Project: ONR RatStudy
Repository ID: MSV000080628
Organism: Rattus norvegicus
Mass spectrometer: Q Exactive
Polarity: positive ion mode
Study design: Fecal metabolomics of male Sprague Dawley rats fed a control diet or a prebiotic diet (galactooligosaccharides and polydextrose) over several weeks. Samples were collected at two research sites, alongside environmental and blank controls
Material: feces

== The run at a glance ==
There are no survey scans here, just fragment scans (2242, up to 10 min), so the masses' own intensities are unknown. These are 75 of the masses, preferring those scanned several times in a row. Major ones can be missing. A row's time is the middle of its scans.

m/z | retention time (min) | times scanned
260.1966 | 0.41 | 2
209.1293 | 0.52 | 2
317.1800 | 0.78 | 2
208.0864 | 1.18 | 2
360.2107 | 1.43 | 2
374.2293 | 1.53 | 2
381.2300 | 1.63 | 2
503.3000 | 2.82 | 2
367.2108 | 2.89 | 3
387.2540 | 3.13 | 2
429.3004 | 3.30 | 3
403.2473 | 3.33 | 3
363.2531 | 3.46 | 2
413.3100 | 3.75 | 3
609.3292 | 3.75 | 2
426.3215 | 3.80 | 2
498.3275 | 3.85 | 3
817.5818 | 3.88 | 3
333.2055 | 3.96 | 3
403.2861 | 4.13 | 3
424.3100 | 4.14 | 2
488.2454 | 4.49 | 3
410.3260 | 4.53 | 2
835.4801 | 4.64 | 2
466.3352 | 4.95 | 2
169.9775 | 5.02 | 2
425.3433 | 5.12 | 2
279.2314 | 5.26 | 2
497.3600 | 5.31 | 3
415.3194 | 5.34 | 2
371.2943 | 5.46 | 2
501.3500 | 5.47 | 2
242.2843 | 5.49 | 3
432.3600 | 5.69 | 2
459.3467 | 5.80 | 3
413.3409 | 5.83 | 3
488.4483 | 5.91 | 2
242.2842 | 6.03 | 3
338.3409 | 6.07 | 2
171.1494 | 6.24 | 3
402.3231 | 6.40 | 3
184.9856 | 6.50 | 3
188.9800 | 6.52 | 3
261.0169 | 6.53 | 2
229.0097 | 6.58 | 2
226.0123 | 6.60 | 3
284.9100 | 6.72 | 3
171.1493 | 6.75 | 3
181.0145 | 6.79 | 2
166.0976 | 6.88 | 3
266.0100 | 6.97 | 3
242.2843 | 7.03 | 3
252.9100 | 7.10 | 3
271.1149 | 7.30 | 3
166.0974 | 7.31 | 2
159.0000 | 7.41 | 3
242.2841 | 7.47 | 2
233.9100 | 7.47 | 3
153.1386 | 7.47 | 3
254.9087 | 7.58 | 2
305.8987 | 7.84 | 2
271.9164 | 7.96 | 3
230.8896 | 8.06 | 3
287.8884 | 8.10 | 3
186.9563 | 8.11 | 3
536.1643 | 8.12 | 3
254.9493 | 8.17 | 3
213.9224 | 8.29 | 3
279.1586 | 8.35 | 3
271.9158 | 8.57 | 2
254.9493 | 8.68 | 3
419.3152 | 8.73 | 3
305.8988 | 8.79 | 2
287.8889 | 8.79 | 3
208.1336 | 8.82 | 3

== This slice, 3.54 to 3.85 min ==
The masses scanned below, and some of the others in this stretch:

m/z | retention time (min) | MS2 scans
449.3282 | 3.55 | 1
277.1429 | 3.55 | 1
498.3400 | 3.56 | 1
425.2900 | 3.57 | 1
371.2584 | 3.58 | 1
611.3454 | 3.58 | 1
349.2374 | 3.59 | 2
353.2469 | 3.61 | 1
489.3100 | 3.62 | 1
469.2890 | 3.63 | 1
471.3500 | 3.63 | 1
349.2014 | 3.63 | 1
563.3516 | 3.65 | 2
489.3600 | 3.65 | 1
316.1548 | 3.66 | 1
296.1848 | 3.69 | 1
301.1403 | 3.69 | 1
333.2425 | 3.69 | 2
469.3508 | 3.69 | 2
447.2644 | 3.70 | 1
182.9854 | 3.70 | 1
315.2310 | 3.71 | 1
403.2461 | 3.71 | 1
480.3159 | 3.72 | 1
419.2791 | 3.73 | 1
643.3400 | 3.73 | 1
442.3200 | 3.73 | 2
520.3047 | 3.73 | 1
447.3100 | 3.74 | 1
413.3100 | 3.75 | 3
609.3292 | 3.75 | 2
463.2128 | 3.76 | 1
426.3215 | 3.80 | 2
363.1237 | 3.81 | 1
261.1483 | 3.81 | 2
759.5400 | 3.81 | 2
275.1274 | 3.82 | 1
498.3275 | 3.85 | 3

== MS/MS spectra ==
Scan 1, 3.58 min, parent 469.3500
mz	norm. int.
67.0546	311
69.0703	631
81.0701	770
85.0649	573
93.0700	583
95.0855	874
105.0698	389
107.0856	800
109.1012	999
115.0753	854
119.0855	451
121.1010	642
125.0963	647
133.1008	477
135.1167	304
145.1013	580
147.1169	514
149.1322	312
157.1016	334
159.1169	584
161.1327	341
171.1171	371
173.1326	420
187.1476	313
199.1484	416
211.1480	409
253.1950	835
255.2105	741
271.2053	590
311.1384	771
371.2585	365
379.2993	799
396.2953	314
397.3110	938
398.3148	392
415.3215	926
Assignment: Ion C27H49O6+, likely [M+H]+ of C27H48O6; structure open. Likely class: Steroids and steroid derivatives.
Peak formulas, by exact mass: m/z 67.0546 C5H7+; m/z 69.0703 C5H9+; m/z 81.0701 C6H9+; m/z 85.0649 C5H9O+; m/z 93.0700 C7H9+; m/z 95.0855 C7H11+; m/z 105.0698 C8H9+; m/z 107.0856 C8H11+; m/z 109.1012 C8H13+; m/z 115.0753 C6H11O2+; m/z 119.0855 C9H11+; m/z 125.0963 C8H13O+; m/z 133.1008 C10H13+; m/z 135.1167 C10H15+; m/z 145.1013 C11H13+; m/z 147.1169 C11H15+; m/z 149.1322 C11H17+; m/z 157.1016 C12H13+; m/z 159.1169 C12H15+; m/z 161.1327 C12H17+; m/z 171.1171 C13H15+; m/z 173.1326 C13H17+; m/z 187.1476 C14H19+; m/z 199.1484 C15H19+; m/z 211.1480 C16H19+; m/z 253.1950 C19H25+; m/z 255.2105 C19H27+; m/z 371.2585 C24H35O3+; m/z 379.2993 C27H39O+; m/z 397.3110 C27H41O2+; m/z 415.3215 C27H43O3+ (3 H2O lost)

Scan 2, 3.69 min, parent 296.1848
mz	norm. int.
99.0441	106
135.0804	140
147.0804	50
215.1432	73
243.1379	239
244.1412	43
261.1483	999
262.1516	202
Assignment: Tentative composition C16H26NO4+.
Peak formulas, by exact mass: m/z 99.0441 C5H7O2+; m/z 135.0804 C9H11O+; m/z 147.0804 C10H11O+; m/z 215.1432 C15H19O+; m/z 243.1379 C16H19O2+ (2 H2O + NH3 lost); m/z 261.1483 C16H21O3+ (H2O + NH3 lost)

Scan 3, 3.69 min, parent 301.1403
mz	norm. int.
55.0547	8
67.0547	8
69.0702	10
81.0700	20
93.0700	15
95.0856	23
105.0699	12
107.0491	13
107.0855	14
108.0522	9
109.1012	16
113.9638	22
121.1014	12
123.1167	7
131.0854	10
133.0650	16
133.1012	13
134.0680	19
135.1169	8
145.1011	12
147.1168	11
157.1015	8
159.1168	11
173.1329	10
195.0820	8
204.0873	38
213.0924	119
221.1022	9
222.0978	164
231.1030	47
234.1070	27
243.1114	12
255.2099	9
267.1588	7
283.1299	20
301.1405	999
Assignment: Tentative composition C16H22NaO4+. This scan alone may not settle the call.

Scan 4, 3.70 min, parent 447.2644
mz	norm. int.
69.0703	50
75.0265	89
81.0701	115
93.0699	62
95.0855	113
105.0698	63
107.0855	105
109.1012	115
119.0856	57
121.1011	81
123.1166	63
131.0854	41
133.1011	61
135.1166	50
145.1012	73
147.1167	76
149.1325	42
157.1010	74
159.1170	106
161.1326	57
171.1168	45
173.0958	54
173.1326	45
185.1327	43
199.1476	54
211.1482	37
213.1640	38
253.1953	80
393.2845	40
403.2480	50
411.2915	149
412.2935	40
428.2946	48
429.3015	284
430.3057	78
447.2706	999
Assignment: Small ions: 173.1326 C13H17+, 171.1168 C13H15+, 161.1326 C12H17+, 159.1170 C12H15+, 157.1010 C12H13+, 149.1325 C11H17+, 147.1167 C11H15+, 145.1012 C11H13+, 135.1166 C10H15+, 133.1011 C10H13+, 131.0854 C10H11+, 123.1166 C9H15+, 119.0856 C9H11+, 109.1012 C8H13+, 107.0855 C8H11+, 105.0698 C8H9+, 95.0855 C7H11+, 93.0699 C7H9+, 81.0701 C6H9+, 69.0703 C5H9+. No confident formula. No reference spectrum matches.

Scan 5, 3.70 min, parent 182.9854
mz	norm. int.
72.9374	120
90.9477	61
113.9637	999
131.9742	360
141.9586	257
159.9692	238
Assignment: Likely inorganic or metal-containing ion.

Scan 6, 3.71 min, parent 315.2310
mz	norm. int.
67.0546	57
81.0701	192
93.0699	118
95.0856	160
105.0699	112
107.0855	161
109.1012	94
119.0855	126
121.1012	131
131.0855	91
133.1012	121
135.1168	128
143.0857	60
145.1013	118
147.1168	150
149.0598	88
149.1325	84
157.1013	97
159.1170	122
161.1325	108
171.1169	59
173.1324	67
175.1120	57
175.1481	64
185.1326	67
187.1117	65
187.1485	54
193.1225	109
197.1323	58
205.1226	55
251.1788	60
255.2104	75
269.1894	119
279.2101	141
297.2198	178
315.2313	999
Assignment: The ion is C21H31O2+. Likely class: Steroids and steroid derivatives.
Peak formulas, by exact mass: m/z 67.0546 C5H7+; m/z 81.0701 C6H9+; m/z 93.0699 C7H9+; m/z 95.0856 C7H11+; m/z 105.0699 C8H9+; m/z 107.0855 C8H11+; m/z 109.1012 C8H13+; m/z 119.0855 C9H11+; m/z 131.0855 C10H11+; m/z 133.1012 C10H13+; m/z 135.1168 C10H15+; m/z 143.0857 C11H11+; m/z 145.1013 C11H13+; m/z 147.1168 C11H15+; m/z 149.0598 C9H9O2+; m/z 149.1325 C11H17+; m/z 157.1013 C12H13+; m/z 159.1170 C12H15+; m/z 161.1325 C12H17+; m/z 171.1169 C13H15+; m/z 173.1324 C13H17+; m/z 175.1120 C12H15O+; m/z 175.1481 C13H19+; m/z 185.1326 C14H17+; m/z 187.1117 C13H15O+; m/z 187.1485 C14H19+; m/z 193.1225 C12H17O2+; m/z 197.1323 C15H17+; m/z 205.1226 C13H17O2+; m/z 251.1788 C19H23+; m/z 255.2104 C19H27+ (C2H4O2 lost); m/z 269.1894 C19H25O+ (C2H6O lost); m/z 279.2101 C21H27+ (2 H2O lost); m/z 297.2198 C21H29O+ (H2O lost); m/z 315.2313 precursor

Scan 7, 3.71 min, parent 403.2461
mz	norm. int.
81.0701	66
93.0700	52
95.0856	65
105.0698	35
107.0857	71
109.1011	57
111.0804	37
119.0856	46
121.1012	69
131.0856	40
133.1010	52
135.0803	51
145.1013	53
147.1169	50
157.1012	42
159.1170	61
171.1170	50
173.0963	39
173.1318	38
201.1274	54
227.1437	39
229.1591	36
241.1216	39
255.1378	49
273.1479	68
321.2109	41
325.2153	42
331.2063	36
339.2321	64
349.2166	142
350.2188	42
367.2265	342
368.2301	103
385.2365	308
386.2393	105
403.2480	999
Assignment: The ion is C24H35O5+. This scan alone may not settle the call.
Peak formulas, by exact mass: m/z 81.0701 C6H9+; m/z 93.0700 C7H9+; m/z 95.0856 C7H11+; m/z 105.0698 C8H9+; m/z 107.0857 C8H11+; m/z 109.1011 C8H13+; m/z 111.0804 C7H11O+; m/z 119.0856 C9H11+; m/z 131.0856 C10H11+; m/z 133.1010 C10H13+; m/z 135.0803 C9H11O+; m/z 145.1013 C11H13+; m/z 147.1169 C11H15+; m/z 157.1012 C12H13+; m/z 159.1170 C12H15+; m/z 171.1170 C13H15+; m/z 173.0963 C12H13O+; m/z 173.1318 C13H17+; m/z 201.1274 C14H17O+; m/z 227.1437 C16H19O+; m/z 229.1591 C16H21O+; m/z 241.1216 C16H17O2+; m/z 255.1378 C17H19O2+; m/z 273.1479 C17H21O3+; m/z 325.2153 C22H29O2+ (C2H6O3 lost); m/z 331.2063 C24H27O+; m/z 339.2321 C23H31O2+ (CH2O2 + H2O lost); m/z 349.2166 C24H29O2+ (3 H2O lost); m/z 367.2265 C24H31O3+ (2 H2O lost); m/z 385.2365 C24H33O4+ (H2O lost); m/z 403.2480 precursor

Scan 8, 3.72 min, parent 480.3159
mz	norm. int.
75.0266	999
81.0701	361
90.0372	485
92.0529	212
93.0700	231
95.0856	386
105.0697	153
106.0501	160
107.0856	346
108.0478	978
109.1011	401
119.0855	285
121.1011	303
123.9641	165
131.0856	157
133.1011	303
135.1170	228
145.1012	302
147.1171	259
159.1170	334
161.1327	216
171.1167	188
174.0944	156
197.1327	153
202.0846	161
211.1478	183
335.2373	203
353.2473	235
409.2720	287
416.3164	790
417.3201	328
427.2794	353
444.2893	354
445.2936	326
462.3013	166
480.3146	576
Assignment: Ion C27H46NO4S+, likely [M+H]+ of C27H45NO4S; structure open. Likely class: Steroids and steroid derivatives.
Peak formulas, by exact mass: m/z 75.0266 C3H7S+; m/z 81.0701 C6H9+; m/z 90.0372 C3H8NS+; m/z 92.0529 C3H10NS+; m/z 93.0700 C7H9+; m/z 95.0856 C7H11+; m/z 105.0697 C8H9+; m/z 106.0501 C3H8NO3+; m/z 107.0856 C8H11+; m/z 108.0478 C3H10NOS+; m/z 109.1011 C8H13+; m/z 119.0855 C9H11+; m/z 131.0856 C10H11+; m/z 133.1011 C10H13+; m/z 135.1170 C10H15+; m/z 145.1012 C11H13+; m/z 147.1171 C11H15+; m/z 159.1170 C12H15+; m/z 161.1327 C12H17+; m/z 171.1167 C13H15+; m/z 174.0944 C8H16NOS+; m/z 197.1327 C15H17+; m/z 211.1478 C16H19+; m/z 335.2373 C24H31O+; m/z 353.2473 C24H33O2+; m/z 416.3164 C26H42NO3+ (CH4OS lost); m/z 462.3013 C27H44NO3S+ (H2O lost); m/z 480.3146 precursor
Ranked candidates for C27H45NO4S [M+H]+: CSCCNC(=O)CCC(C)C1CCC2C3C(O)CC4CC(O)CCC4(C)C3CC(=O)C12C (in silico) 11%; CSCCNC(=O)CCC(C)C1CCC2C3C(=O)C(O)C4CC(O)CCC4(C)C3CCC12C (in silico) 7%; something else 82%

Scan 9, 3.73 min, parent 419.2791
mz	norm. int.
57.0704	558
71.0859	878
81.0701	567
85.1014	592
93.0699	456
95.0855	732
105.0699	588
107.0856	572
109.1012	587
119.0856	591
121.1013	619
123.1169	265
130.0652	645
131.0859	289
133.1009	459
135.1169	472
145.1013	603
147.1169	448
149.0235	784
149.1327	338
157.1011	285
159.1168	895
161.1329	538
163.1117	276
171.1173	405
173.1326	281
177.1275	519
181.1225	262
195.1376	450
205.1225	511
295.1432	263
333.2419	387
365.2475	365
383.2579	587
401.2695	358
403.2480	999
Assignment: The ion is C25H39O5+.
Peak formulas, by exact mass: m/z 57.0704 C4H9+; m/z 71.0859 C5H11+; m/z 81.0701 C6H9+; m/z 85.1014 C6H13+; m/z 93.0699 C7H9+; m/z 95.0855 C7H11+; m/z 105.0699 C8H9+; m/z 107.0856 C8H11+; m/z 109.1012 C8H13+; m/z 119.0856 C9H11+; m/z 123.1169 C9H15+; m/z 131.0859 C10H11+; m/z 133.1009 C10H13+; m/z 135.1169 C10H15+; m/z 145.1013 C11H13+; m/z 147.1169 C11H15+; m/z 149.0235 C8H5O3+; m/z 149.1327 C11H17+; m/z 157.1011 C12H13+; m/z 159.1168 C12H15+; m/z 161.1329 C12H17+; m/z 163.1117 C11H15O+; m/z 171.1173 C13H15+; m/z 173.1326 C13H17+; m/z 177.1275 C12H17O+; m/z 181.1225 C11H17O2+; m/z 195.1376 C12H19O2+; m/z 205.1225 C13H17O2+; m/z 333.2419 C21H33O3+ (C4H6O2 lost); m/z 365.2475 C25H33O2+ (3 H2O lost); m/z 383.2579 C25H35O3+ (2 H2O lost); m/z 401.2695 C25H37O4+ (H2O lost); m/z 403.2480 C24H35O5+ (CH4 lost)

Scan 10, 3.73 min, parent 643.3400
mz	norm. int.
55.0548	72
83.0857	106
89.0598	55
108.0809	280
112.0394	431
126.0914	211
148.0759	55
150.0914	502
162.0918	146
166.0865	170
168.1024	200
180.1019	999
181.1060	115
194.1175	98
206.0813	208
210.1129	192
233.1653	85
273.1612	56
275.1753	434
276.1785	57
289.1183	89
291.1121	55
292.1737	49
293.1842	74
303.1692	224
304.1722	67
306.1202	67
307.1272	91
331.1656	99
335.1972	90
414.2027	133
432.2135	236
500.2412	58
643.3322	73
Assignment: Small ions: 112.0394 C5H6NO2+, 108.0809 C7H10N+, 89.0598 C4H9O2+, 83.0857 C6H11+, 55.0548 C4H7+. No confident formula. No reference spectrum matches.

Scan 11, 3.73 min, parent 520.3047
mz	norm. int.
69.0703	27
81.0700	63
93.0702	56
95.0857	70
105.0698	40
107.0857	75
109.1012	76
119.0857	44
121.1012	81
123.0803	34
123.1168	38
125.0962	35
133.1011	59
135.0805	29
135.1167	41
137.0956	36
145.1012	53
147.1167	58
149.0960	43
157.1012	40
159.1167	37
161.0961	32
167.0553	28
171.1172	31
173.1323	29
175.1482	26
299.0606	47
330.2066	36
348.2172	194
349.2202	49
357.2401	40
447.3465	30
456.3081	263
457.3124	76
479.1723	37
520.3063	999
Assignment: Small ions: 173.1323 C13H17+, 171.1172 C13H15+, 159.1167 C12H15+, 157.1012 C12H13+, 147.1167 C11H15+, 145.1012 C11H13+, 135.1167 C10H15+, 133.1011 C10H13+, 123.1168 C9H15+, 119.0857 C9H11+, 109.1012 C8H13+, 107.0857 C8H11+, 105.0698 C8H9+, 95.0857 C7H11+, 93.0702 C7H9+, 81.0700 C6H9+, 69.0703 C5H9+. Ranked ion formulas (unconfirmed): C32H42NO5+ 0.25. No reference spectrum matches.

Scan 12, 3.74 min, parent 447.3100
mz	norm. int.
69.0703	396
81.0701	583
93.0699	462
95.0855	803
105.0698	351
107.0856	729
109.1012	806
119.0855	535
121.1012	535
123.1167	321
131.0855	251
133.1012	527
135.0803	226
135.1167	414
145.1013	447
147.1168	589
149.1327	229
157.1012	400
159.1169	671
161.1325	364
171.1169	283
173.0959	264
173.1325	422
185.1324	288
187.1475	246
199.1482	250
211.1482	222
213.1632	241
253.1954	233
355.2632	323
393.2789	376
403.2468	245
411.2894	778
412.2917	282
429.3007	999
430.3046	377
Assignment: Level 3: related to the [M+H-H2O]+ ion of cholic acid, CC(CCC(=O)O)C1CCC2C3C(O)CC4CC(O)CCC4(C)C3CC(O)C12C, with +C3H4O (+56.0262 Da). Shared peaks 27, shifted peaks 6. Ion formula C27H43O5+. Treat the relationship as a lead only.
Peak formulas, by exact mass: m/z 69.0703 C5H9+; m/z 81.0701 C6H9+; m/z 93.0699 C7H9+; m/z 95.0855 C7H11+; m/z 105.0698 C8H9+; m/z 107.0856 C8H11+; m/z 109.1012 C8H13+; m/z 119.0855 C9H11+; m/z 131.0855 C10H11+; m/z 133.1012 C10H13+; m/z 135.0803 C9H11O+; m/z 135.1167 C10H15+; m/z 145.1013 C11H13+; m/z 147.1168 C11H15+; m/z 149.1327 C11H17+; m/z 157.1012 C12H13+; m/z 159.1169 C12H15+; m/z 161.1325 C12H17+; m/z 171.1169 C13H15+; m/z 173.0959 C12H13O+; m/z 173.1325 C13H17+; m/z 185.1324 C14H17+; m/z 187.1475 C14H19+; m/z 199.1482 C15H19+; m/z 213.1632 C16H21+; m/z 355.2632 C24H35O2+ (C3H8O3 lost); m/z 393.2789 C27H37O2+ (3 H2O lost); m/z 411.2894 C27H39O3+ (2 H2O lost); m/z 429.3007 C27H41O4+ (H2O lost)

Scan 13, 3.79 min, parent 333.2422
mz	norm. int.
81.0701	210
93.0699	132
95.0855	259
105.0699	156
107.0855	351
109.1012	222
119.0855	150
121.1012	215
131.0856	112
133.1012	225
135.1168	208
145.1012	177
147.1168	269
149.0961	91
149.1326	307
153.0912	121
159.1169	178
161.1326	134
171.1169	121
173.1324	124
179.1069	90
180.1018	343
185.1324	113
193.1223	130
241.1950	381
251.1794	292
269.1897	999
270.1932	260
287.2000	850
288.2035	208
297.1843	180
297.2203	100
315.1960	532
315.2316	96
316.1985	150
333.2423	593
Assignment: Ion C21H33O3+, likely [M+H]+ of C21H32O3; structure open. Likely class: Steroids and steroid derivatives.
Peak formulas, by exact mass: m/z 81.0701 C6H9+; m/z 93.0699 C7H9+; m/z 95.0855 C7H11+; m/z 105.0699 C8H9+; m/z 107.0855 C8H11+; m/z 109.1012 C8H13+; m/z 119.0855 C9H11+; m/z 131.0856 C10H11+; m/z 133.1012 C10H13+; m/z 135.1168 C10H15+; m/z 145.1012 C11H13+; m/z 147.1168 C11H15+; m/z 149.0961 C10H13O+; m/z 149.1326 C11H17+; m/z 153.0912 C9H13O2+; m/z 159.1169 C12H15+; m/z 161.1326 C12H17+; m/z 171.1169 C13H15+; m/z 173.1324 C13H17+; m/z 179.1069 C11H15O2+; m/z 185.1324 C14H17+; m/z 193.1223 C12H17O2+; m/z 241.1950 C18H25+ (C3H8O3 lost); m/z 251.1794 C19H23+; m/z 269.1897 C19H25O+; m/z 287.2000 C19H27O2+ (C2H6O lost); m/z 297.2203 C21H29O+ (2 H2O lost); m/z 315.2316 C21H31O2+ (H2O lost); m/z 333.2423 precursor
Ranked candidates for C21H32O3 [M+H]+: Alfaxalone, CC(=O)C1CCC2C3CCC4CC(O)CCC4(C)C3C(=O)CC12C 14%; 5beta-dihydrodeoxycorticosterone, CC12CCC(=O)CC1CCC1C2CCC2(C)C(C(=O)CO)CCC12 10%; CC(O)C1CCC2C3C(=O)C=C4CC(O)CCC4(C)C3CCC12C 7%; oxymetholone, CC12CC(=CO)C(=O)CC1CCC1C2CCC2(C)C1CCC2(C)O 5%; something else 64%

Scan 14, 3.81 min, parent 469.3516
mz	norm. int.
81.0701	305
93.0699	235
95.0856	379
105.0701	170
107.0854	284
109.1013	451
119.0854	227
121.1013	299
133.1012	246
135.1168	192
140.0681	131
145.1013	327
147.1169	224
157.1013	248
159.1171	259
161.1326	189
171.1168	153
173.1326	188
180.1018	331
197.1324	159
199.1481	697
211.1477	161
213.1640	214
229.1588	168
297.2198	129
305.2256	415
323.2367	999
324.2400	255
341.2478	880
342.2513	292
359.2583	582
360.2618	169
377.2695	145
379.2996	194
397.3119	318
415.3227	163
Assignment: Ion C27H49O6+, likely [M+H]+ of C27H48O6; structure open. Likely class: Steroids and steroid derivatives. This scan alone may not settle the call.
Peak formulas, by exact mass: m/z 81.0701 C6H9+; m/z 93.0699 C7H9+; m/z 95.0856 C7H11+; m/z 105.0701 C8H9+; m/z 107.0854 C8H11+; m/z 109.1013 C8H13+; m/z 119.0854 C9H11+; m/z 133.1012 C10H13+; m/z 135.1168 C10H15+; m/z 145.1013 C11H13+; m/z 147.1169 C11H15+; m/z 157.1013 C12H13+; m/z 159.1171 C12H15+; m/z 161.1326 C12H17+; m/z 171.1168 C13H15+; m/z 173.1326 C13H17+; m/z 197.1324 C15H17+; m/z 199.1481 C15H19+; m/z 211.1477 C16H19+; m/z 213.1640 C16H21+; m/z 229.1588 C16H21O+; m/z 379.2996 C27H39O+; m/z 397.3119 C27H41O2+; m/z 415.3227 C27H43O3+ (3 H2O lost)

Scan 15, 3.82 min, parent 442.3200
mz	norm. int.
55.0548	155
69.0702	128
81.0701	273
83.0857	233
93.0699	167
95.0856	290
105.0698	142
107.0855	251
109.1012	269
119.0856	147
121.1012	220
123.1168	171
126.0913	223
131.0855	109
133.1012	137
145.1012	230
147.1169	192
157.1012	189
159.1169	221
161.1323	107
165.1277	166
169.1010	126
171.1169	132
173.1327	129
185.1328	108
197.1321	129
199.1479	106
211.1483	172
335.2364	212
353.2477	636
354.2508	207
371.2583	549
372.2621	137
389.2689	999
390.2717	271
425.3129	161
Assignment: Small ions: 173.1327 C13H17+, 171.1169 C13H15+, 169.1010 C13H13+, 161.1323 C12H17+, 159.1169 C12H15+, 157.1012 C12H13+, 147.1169 C11H15+, 145.1012 C11H13+, 133.1012 C10H13+, 131.0855 C10H11+, 123.1168 C9H15+, 119.0856 C9H11+, 109.1012 C8H13+, 107.0855 C8H11+, 105.0698 C8H9+, 95.0856 C7H11+, 93.0699 C7H9+, 83.0857 C6H11+, 81.0701 C6H9+, 69.0702 C5H9+, 55.0548 C4H7+. No confident formula. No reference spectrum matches.

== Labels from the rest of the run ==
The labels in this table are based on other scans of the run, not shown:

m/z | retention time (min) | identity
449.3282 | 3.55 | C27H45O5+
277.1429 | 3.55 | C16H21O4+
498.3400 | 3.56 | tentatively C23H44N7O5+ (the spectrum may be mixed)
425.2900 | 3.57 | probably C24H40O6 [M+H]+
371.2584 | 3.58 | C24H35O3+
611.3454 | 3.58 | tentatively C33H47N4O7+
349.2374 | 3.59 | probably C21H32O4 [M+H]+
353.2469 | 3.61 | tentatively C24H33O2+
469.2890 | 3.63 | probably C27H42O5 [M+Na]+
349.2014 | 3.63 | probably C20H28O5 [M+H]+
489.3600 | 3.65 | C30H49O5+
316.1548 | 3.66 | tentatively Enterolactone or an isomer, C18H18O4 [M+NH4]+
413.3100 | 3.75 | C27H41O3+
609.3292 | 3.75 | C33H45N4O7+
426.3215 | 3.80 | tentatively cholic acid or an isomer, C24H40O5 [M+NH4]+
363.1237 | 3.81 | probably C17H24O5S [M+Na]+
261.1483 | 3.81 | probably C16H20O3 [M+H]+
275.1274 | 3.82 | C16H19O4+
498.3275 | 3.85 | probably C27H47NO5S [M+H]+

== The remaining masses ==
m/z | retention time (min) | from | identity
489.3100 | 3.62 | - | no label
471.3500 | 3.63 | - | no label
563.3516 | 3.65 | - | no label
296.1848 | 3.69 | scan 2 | tentatively C16H26NO4+
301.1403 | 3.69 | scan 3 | tentatively C16H22NaO4+
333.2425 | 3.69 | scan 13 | probably C21H32O3 [M+H]+
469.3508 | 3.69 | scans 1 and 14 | probably C27H48O6 [M+H]+
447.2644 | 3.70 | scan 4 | no label
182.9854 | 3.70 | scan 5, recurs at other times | probably an inorganic or metal-containing ion (perhaps background, or a peak's tail)
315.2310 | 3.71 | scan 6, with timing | probably [M+H-H2O]+ of the molecule that gives 333.2425 (C21H32O3)
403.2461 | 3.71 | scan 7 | probably C24H35O5+
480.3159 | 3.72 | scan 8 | probably C27H45NO4S [M+H]+
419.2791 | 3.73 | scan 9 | C25H39O5+
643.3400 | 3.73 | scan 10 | no label
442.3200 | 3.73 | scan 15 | no label
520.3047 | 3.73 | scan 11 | no label
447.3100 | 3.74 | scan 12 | C27H43O5+
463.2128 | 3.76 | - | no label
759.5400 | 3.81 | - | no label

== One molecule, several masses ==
- At 3.69 min, 2 masses probably come from one molecule, C21H32O3: 333.2425 [M+H]+ and 315.2310 [M+H-H2O]+.